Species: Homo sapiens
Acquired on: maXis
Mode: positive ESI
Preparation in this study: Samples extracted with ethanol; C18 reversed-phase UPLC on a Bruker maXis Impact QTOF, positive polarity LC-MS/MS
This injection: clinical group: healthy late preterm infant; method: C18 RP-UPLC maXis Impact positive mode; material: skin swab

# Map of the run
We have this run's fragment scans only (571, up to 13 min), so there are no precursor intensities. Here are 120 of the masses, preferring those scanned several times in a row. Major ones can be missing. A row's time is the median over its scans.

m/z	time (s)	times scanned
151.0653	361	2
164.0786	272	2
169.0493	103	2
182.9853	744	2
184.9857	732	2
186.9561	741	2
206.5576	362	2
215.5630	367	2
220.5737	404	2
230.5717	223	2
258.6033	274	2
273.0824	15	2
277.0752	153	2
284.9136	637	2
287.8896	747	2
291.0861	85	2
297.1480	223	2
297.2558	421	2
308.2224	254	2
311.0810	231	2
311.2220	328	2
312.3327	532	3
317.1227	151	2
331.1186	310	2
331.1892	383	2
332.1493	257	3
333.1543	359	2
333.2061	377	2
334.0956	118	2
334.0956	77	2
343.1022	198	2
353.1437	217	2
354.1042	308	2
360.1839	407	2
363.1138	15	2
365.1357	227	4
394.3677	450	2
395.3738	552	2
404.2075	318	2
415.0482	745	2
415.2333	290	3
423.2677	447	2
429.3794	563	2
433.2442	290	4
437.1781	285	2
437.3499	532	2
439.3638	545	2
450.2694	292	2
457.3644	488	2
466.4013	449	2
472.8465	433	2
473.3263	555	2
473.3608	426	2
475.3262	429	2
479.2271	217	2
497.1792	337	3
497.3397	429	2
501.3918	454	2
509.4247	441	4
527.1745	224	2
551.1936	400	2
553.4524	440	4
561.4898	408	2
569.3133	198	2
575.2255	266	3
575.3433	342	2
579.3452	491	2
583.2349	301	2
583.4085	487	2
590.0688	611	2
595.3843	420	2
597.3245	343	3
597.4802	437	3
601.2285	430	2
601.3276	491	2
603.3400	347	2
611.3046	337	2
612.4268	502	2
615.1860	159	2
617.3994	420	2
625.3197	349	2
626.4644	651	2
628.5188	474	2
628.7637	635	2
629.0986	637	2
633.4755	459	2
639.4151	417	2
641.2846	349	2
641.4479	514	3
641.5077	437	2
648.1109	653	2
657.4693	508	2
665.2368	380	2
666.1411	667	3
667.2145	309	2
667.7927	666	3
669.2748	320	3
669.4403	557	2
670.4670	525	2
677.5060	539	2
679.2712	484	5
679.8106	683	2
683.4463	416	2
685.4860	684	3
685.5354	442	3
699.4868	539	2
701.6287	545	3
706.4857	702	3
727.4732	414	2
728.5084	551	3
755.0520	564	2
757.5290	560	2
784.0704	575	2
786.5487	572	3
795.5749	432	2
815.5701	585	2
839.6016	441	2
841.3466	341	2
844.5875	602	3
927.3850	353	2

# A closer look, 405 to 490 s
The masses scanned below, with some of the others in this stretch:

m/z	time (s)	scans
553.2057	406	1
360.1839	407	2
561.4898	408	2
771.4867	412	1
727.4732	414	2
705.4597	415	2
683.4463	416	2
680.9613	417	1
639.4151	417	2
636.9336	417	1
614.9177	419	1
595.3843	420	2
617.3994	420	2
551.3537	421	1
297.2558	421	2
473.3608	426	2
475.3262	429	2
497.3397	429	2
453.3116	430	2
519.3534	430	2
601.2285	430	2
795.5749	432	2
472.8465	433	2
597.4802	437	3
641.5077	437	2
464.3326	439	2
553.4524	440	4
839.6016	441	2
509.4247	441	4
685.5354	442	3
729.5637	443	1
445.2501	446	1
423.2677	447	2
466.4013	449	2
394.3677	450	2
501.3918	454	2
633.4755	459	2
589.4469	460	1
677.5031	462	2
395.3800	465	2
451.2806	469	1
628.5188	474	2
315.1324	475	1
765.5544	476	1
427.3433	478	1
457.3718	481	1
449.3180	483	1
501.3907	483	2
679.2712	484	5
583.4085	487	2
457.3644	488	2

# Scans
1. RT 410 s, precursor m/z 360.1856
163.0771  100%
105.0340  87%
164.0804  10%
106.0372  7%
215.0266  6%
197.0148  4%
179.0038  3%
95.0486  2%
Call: Tentatively Di(propylene glycol) dibenzoate, CC(COCC(C)OC(=O)c1ccccc1)OC(=O)c1ccccc1 (C20H22O5, [M+NH4]+). Estimated probability 0.63. Class: Benzene and substituted derivatives.
Assigned peaks:
m/z 105.0340 C7H5O+
m/z 163.0771 C10H11O2+ loss of C10H15NO3
Chance of each structure for C20H22O5 [M+NH4]+:
Di(propylene glycol) dibenzoate, CC(COCC(C)OC(=O)c1ccccc1)OC(=O)c1ccccc1: 63%
2-(2-benzoyloxypropoxy)propyl benzoate, CC(COC(=O)c1ccccc1)OCC(C)OC(=O)c1ccccc1: 14%
2-(1-benzoyloxypropan-2-yloxy)propyl benzoate, CC(COC(=O)c1ccccc1)OC(C)COC(=O)c1ccccc1: 6%
3-(3-benzoyloxypropoxy)propyl benzoate, O=C(OCCCOCCCOC(=O)c1ccccc1)c1ccccc1: 4%
other: 13%

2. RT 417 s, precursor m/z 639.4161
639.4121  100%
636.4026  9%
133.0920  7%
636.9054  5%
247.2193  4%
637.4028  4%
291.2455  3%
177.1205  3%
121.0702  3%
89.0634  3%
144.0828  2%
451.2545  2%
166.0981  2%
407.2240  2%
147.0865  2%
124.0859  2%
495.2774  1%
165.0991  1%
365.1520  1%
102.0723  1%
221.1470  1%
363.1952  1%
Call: Best ion formula, uncertain: C33H60NaO10+. A better scan would help confirm this.

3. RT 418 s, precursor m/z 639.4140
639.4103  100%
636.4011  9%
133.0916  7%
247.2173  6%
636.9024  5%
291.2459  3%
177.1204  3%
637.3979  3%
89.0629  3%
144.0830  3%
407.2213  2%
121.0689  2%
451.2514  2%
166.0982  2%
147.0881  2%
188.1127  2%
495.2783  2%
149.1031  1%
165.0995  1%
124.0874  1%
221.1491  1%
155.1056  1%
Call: Best ion formula, uncertain: C33H60NaO10+. A better scan would help confirm this.

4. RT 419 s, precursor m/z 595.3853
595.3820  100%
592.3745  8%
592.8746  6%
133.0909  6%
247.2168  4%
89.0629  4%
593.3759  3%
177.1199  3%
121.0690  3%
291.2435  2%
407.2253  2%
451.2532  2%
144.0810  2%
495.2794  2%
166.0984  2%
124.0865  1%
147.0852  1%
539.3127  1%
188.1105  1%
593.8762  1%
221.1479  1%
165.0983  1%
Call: Best ion formula, uncertain: C31H56NaO9+. A better scan would help confirm this.

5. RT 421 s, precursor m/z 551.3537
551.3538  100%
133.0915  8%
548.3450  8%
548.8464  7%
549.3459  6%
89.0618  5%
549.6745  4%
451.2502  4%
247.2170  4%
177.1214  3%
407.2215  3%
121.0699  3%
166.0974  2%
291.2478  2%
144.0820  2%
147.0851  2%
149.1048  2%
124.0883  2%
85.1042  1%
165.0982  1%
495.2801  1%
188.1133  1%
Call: Best ion formula, uncertain: C29H52NaO8+. This ion alone may not settle the call.

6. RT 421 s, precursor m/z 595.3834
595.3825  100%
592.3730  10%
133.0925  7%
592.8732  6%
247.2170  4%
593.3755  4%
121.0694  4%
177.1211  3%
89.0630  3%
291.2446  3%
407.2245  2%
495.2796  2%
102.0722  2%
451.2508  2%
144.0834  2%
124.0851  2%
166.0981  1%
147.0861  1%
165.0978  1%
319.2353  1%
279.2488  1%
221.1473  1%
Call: Best ion formula, uncertain: C31H56NaO9+. A better scan would help confirm this.

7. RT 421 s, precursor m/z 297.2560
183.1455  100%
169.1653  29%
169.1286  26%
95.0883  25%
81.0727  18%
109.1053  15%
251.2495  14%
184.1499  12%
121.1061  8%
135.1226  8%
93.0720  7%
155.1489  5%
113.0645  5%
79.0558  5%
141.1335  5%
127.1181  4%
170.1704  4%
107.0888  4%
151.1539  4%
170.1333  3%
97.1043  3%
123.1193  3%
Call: Neutral losses: CH2O2 to 251.2495. By mass alone: 79.0558 C6H7+. Formula: undetermined. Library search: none.

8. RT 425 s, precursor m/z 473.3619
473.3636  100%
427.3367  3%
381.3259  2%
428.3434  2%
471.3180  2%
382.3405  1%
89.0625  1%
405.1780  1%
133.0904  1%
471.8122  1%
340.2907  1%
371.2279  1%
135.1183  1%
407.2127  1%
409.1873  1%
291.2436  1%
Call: Best ion formula, uncertain: C30H49O4+. A better scan would help confirm this.

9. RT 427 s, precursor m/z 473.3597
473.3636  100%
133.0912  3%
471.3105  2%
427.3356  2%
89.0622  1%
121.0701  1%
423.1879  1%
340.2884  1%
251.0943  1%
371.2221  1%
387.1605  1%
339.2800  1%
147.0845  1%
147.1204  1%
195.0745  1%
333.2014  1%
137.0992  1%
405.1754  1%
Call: Best ion formula, uncertain: C30H49O4+. A better scan would help confirm this.

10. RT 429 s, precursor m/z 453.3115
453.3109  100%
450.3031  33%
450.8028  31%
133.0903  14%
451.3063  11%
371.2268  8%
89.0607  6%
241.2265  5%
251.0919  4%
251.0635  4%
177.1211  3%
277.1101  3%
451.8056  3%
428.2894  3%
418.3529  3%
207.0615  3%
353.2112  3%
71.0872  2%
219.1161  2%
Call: By mass alone: 89.0607 C4H9O2+, 71.0872 C5H11+. Often a marker: 89.0607 (polyethylene glycol unit); isomers are possible. Formula: undetermined. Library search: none.

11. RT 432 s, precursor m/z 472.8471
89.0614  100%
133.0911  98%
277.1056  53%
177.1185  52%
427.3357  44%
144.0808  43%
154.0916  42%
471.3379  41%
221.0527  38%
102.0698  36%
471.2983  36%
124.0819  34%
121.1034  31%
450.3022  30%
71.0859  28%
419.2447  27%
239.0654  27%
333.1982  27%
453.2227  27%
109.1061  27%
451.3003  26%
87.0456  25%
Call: By mass alone: 89.0614 C4H9O2+, 87.0456 C4H7O2+, 71.0859 C5H11+. Often a marker: 89.0614 (polyethylene glycol unit); isomers are possible. Formula: undetermined. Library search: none.

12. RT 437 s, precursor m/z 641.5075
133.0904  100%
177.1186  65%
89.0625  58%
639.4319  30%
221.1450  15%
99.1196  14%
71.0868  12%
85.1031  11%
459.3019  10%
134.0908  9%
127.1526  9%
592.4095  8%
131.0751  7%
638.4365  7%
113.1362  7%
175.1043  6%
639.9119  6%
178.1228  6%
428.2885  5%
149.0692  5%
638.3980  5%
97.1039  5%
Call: By mass alone: 85.1031 C6H13+, 71.0868 C5H11+. Formula: undetermined. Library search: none.

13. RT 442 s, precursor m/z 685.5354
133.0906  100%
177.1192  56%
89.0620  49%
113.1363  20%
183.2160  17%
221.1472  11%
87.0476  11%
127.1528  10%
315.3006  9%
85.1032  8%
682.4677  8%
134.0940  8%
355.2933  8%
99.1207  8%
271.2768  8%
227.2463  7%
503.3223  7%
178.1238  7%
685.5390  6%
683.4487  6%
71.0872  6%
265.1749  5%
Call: By mass alone: 85.1032 C6H13+, 71.0872 C5H11+. Formula: undetermined. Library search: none.

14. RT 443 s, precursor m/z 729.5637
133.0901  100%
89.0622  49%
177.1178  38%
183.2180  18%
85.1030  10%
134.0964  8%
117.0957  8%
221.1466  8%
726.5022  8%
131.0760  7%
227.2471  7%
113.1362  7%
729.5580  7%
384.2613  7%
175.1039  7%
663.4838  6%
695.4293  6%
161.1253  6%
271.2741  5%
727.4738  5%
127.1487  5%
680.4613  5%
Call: By mass alone: 127.1487 C9H19+, 85.1030 C6H13+. Formula: undetermined. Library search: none.

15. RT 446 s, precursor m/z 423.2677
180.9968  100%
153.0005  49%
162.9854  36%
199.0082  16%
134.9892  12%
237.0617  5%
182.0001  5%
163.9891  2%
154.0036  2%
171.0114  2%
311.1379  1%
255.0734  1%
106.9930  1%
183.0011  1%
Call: Ranked ion formulas (unconfirmed): C23H39N2O3S+ 0.20. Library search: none.

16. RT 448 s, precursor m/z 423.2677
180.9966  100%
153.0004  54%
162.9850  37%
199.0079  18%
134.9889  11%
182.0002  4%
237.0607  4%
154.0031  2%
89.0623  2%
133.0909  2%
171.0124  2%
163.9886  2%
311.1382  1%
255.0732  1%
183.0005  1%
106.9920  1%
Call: Ranked ion formulas (unconfirmed): C23H39N2O3S+ 0.18. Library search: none.

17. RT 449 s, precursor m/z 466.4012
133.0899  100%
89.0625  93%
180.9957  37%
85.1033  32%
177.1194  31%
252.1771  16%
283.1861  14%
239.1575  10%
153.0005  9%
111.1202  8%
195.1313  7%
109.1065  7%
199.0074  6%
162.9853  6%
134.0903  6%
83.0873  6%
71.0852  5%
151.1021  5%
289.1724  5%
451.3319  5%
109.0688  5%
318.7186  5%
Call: By mass alone: 83.0873 C6H11+, 71.0852 C5H11+. Formula: undetermined. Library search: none.

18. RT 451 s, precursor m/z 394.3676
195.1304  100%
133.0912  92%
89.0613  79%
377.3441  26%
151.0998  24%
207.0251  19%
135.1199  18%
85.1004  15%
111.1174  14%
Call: Neutral losses: NH3 to 377.3441. By mass alone: 111.1174 C8H15+, 89.0613 C4H9O2+, 85.1004 C6H13+. Often a marker: 89.0613 (polyethylene glycol unit); isomers are possible. Formula: undetermined. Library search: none.

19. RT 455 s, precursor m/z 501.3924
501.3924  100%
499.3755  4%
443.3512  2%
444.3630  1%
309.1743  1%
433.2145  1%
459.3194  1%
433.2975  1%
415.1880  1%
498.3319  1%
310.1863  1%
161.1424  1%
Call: Ranked ion formulas (unconfirmed): C32H53O4+ 0.18. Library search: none.

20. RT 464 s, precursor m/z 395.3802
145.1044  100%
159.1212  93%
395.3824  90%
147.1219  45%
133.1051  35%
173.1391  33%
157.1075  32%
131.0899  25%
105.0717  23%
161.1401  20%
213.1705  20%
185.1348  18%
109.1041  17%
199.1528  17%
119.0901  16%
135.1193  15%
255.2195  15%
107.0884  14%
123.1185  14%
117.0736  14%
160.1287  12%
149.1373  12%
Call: By mass alone: 161.1401 C6H17N4O+, 123.1185 C9H15+. Formula: undetermined. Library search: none.

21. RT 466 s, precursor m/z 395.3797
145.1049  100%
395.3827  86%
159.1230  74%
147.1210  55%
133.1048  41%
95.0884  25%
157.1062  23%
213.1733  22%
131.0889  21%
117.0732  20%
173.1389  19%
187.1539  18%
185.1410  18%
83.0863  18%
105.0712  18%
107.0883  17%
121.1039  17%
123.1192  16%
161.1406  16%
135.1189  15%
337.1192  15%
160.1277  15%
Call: By mass alone: 161.1406 C6H17N4O+, 135.1189 C10H15+, 83.0863 C6H11+. Formula: undetermined. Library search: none.

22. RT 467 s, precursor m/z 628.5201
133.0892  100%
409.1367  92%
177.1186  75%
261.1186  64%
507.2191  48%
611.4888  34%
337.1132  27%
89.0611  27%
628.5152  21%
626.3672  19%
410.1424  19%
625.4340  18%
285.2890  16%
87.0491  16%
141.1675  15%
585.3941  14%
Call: Neutral losses: NH3 to 611.4888. By mass alone: 89.0611 C4H9O2+. Often a marker: 89.0611 (polyethylene glycol unit); isomers are possible. Formula: undetermined. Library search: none.

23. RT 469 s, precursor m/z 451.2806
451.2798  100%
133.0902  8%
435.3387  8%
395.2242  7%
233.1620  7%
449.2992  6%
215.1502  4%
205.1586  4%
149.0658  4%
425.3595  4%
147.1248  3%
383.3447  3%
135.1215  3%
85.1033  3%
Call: The ion is C27H40NaO4+. This ion alone may not settle the call.

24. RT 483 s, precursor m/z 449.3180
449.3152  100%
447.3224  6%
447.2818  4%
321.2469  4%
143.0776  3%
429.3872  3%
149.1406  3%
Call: Best ion formula, uncertain: C29H46KO+. This ion alone may not settle the call.

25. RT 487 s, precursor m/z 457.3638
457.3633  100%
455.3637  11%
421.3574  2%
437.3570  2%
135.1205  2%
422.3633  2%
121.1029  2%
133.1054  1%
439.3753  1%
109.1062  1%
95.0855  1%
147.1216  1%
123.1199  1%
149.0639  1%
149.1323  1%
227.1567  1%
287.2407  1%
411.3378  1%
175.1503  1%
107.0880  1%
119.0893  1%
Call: Neutral losses: HF to 437.3570. By mass alone: 121.1029 C9H13+. Formula: undetermined. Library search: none.

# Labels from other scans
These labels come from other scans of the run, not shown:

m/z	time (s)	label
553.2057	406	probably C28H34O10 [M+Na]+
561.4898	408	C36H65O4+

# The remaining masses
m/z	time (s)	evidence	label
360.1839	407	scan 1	tentatively Di(propylene glycol) dibenzoate, C20H22O5 [M+NH4]+, usually a lab contaminant
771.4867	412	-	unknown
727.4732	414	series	likely a PEG-type polymer or detergent, one of a series 44.026 Da apart in neutral mass
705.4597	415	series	likely a PEG-type polymer or detergent, one of a series 44.026 Da apart in neutral mass
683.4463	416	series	likely a PEG-type polymer or detergent, one of a series 44.026 Da apart in neutral mass
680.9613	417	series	likely a PEG-type polymer or detergent, one of a series 44.026 Da apart in neutral mass
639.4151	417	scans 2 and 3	tentatively C33H60NaO10+, in a PEG-type series, so probably a contaminant
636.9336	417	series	likely a PEG-type polymer or detergent, one of a series 44.026 Da apart in neutral mass
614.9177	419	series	likely a PEG-type polymer or detergent, one of a series 44.026 Da apart in neutral mass
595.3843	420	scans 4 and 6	tentatively C31H56NaO9+, in a PEG-type series, so probably a contaminant
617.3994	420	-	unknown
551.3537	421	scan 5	tentatively C29H52NaO8+
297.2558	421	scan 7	unknown
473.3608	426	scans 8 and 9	tentatively C30H49O4+
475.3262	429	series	likely a PEG-type polymer or detergent, one of a series 44.026 Da apart in neutral mass
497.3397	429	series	likely a PEG-type polymer or detergent, one of a series 44.026 Da apart in neutral mass
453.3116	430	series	likely a PEG-type polymer or detergent, one of a series 44.026 Da apart in neutral mass
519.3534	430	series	likely a PEG-type polymer or detergent, one of a series 44.026 Da apart in neutral mass
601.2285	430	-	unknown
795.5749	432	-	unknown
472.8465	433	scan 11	unknown
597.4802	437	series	likely a PEG-type polymer or detergent, one of a series 44.026 Da apart in neutral mass
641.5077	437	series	likely a PEG-type polymer or detergent, one of a series 44.026 Da apart in neutral mass
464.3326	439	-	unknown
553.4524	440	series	likely a PEG-type polymer or detergent, one of a series 44.026 Da apart in neutral mass
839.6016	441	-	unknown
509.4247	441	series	likely a PEG-type polymer or detergent, one of a series 44.026 Da apart in neutral mass
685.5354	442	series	likely a PEG-type polymer or detergent, one of a series 44.026 Da apart in neutral mass
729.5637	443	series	likely a PEG-type polymer or detergent, one of a series 44.026 Da apart in neutral mass
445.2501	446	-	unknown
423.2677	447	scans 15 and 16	unknown
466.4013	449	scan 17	unknown
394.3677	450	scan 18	unknown
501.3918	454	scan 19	unknown
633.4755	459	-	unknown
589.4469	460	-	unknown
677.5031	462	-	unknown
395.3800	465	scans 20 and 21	unknown
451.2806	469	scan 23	probably C27H40NaO4+
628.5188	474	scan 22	unknown
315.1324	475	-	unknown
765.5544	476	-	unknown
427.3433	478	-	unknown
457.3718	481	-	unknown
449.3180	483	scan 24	tentatively C29H46KO+
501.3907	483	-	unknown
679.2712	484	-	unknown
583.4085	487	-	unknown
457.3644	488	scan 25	unknown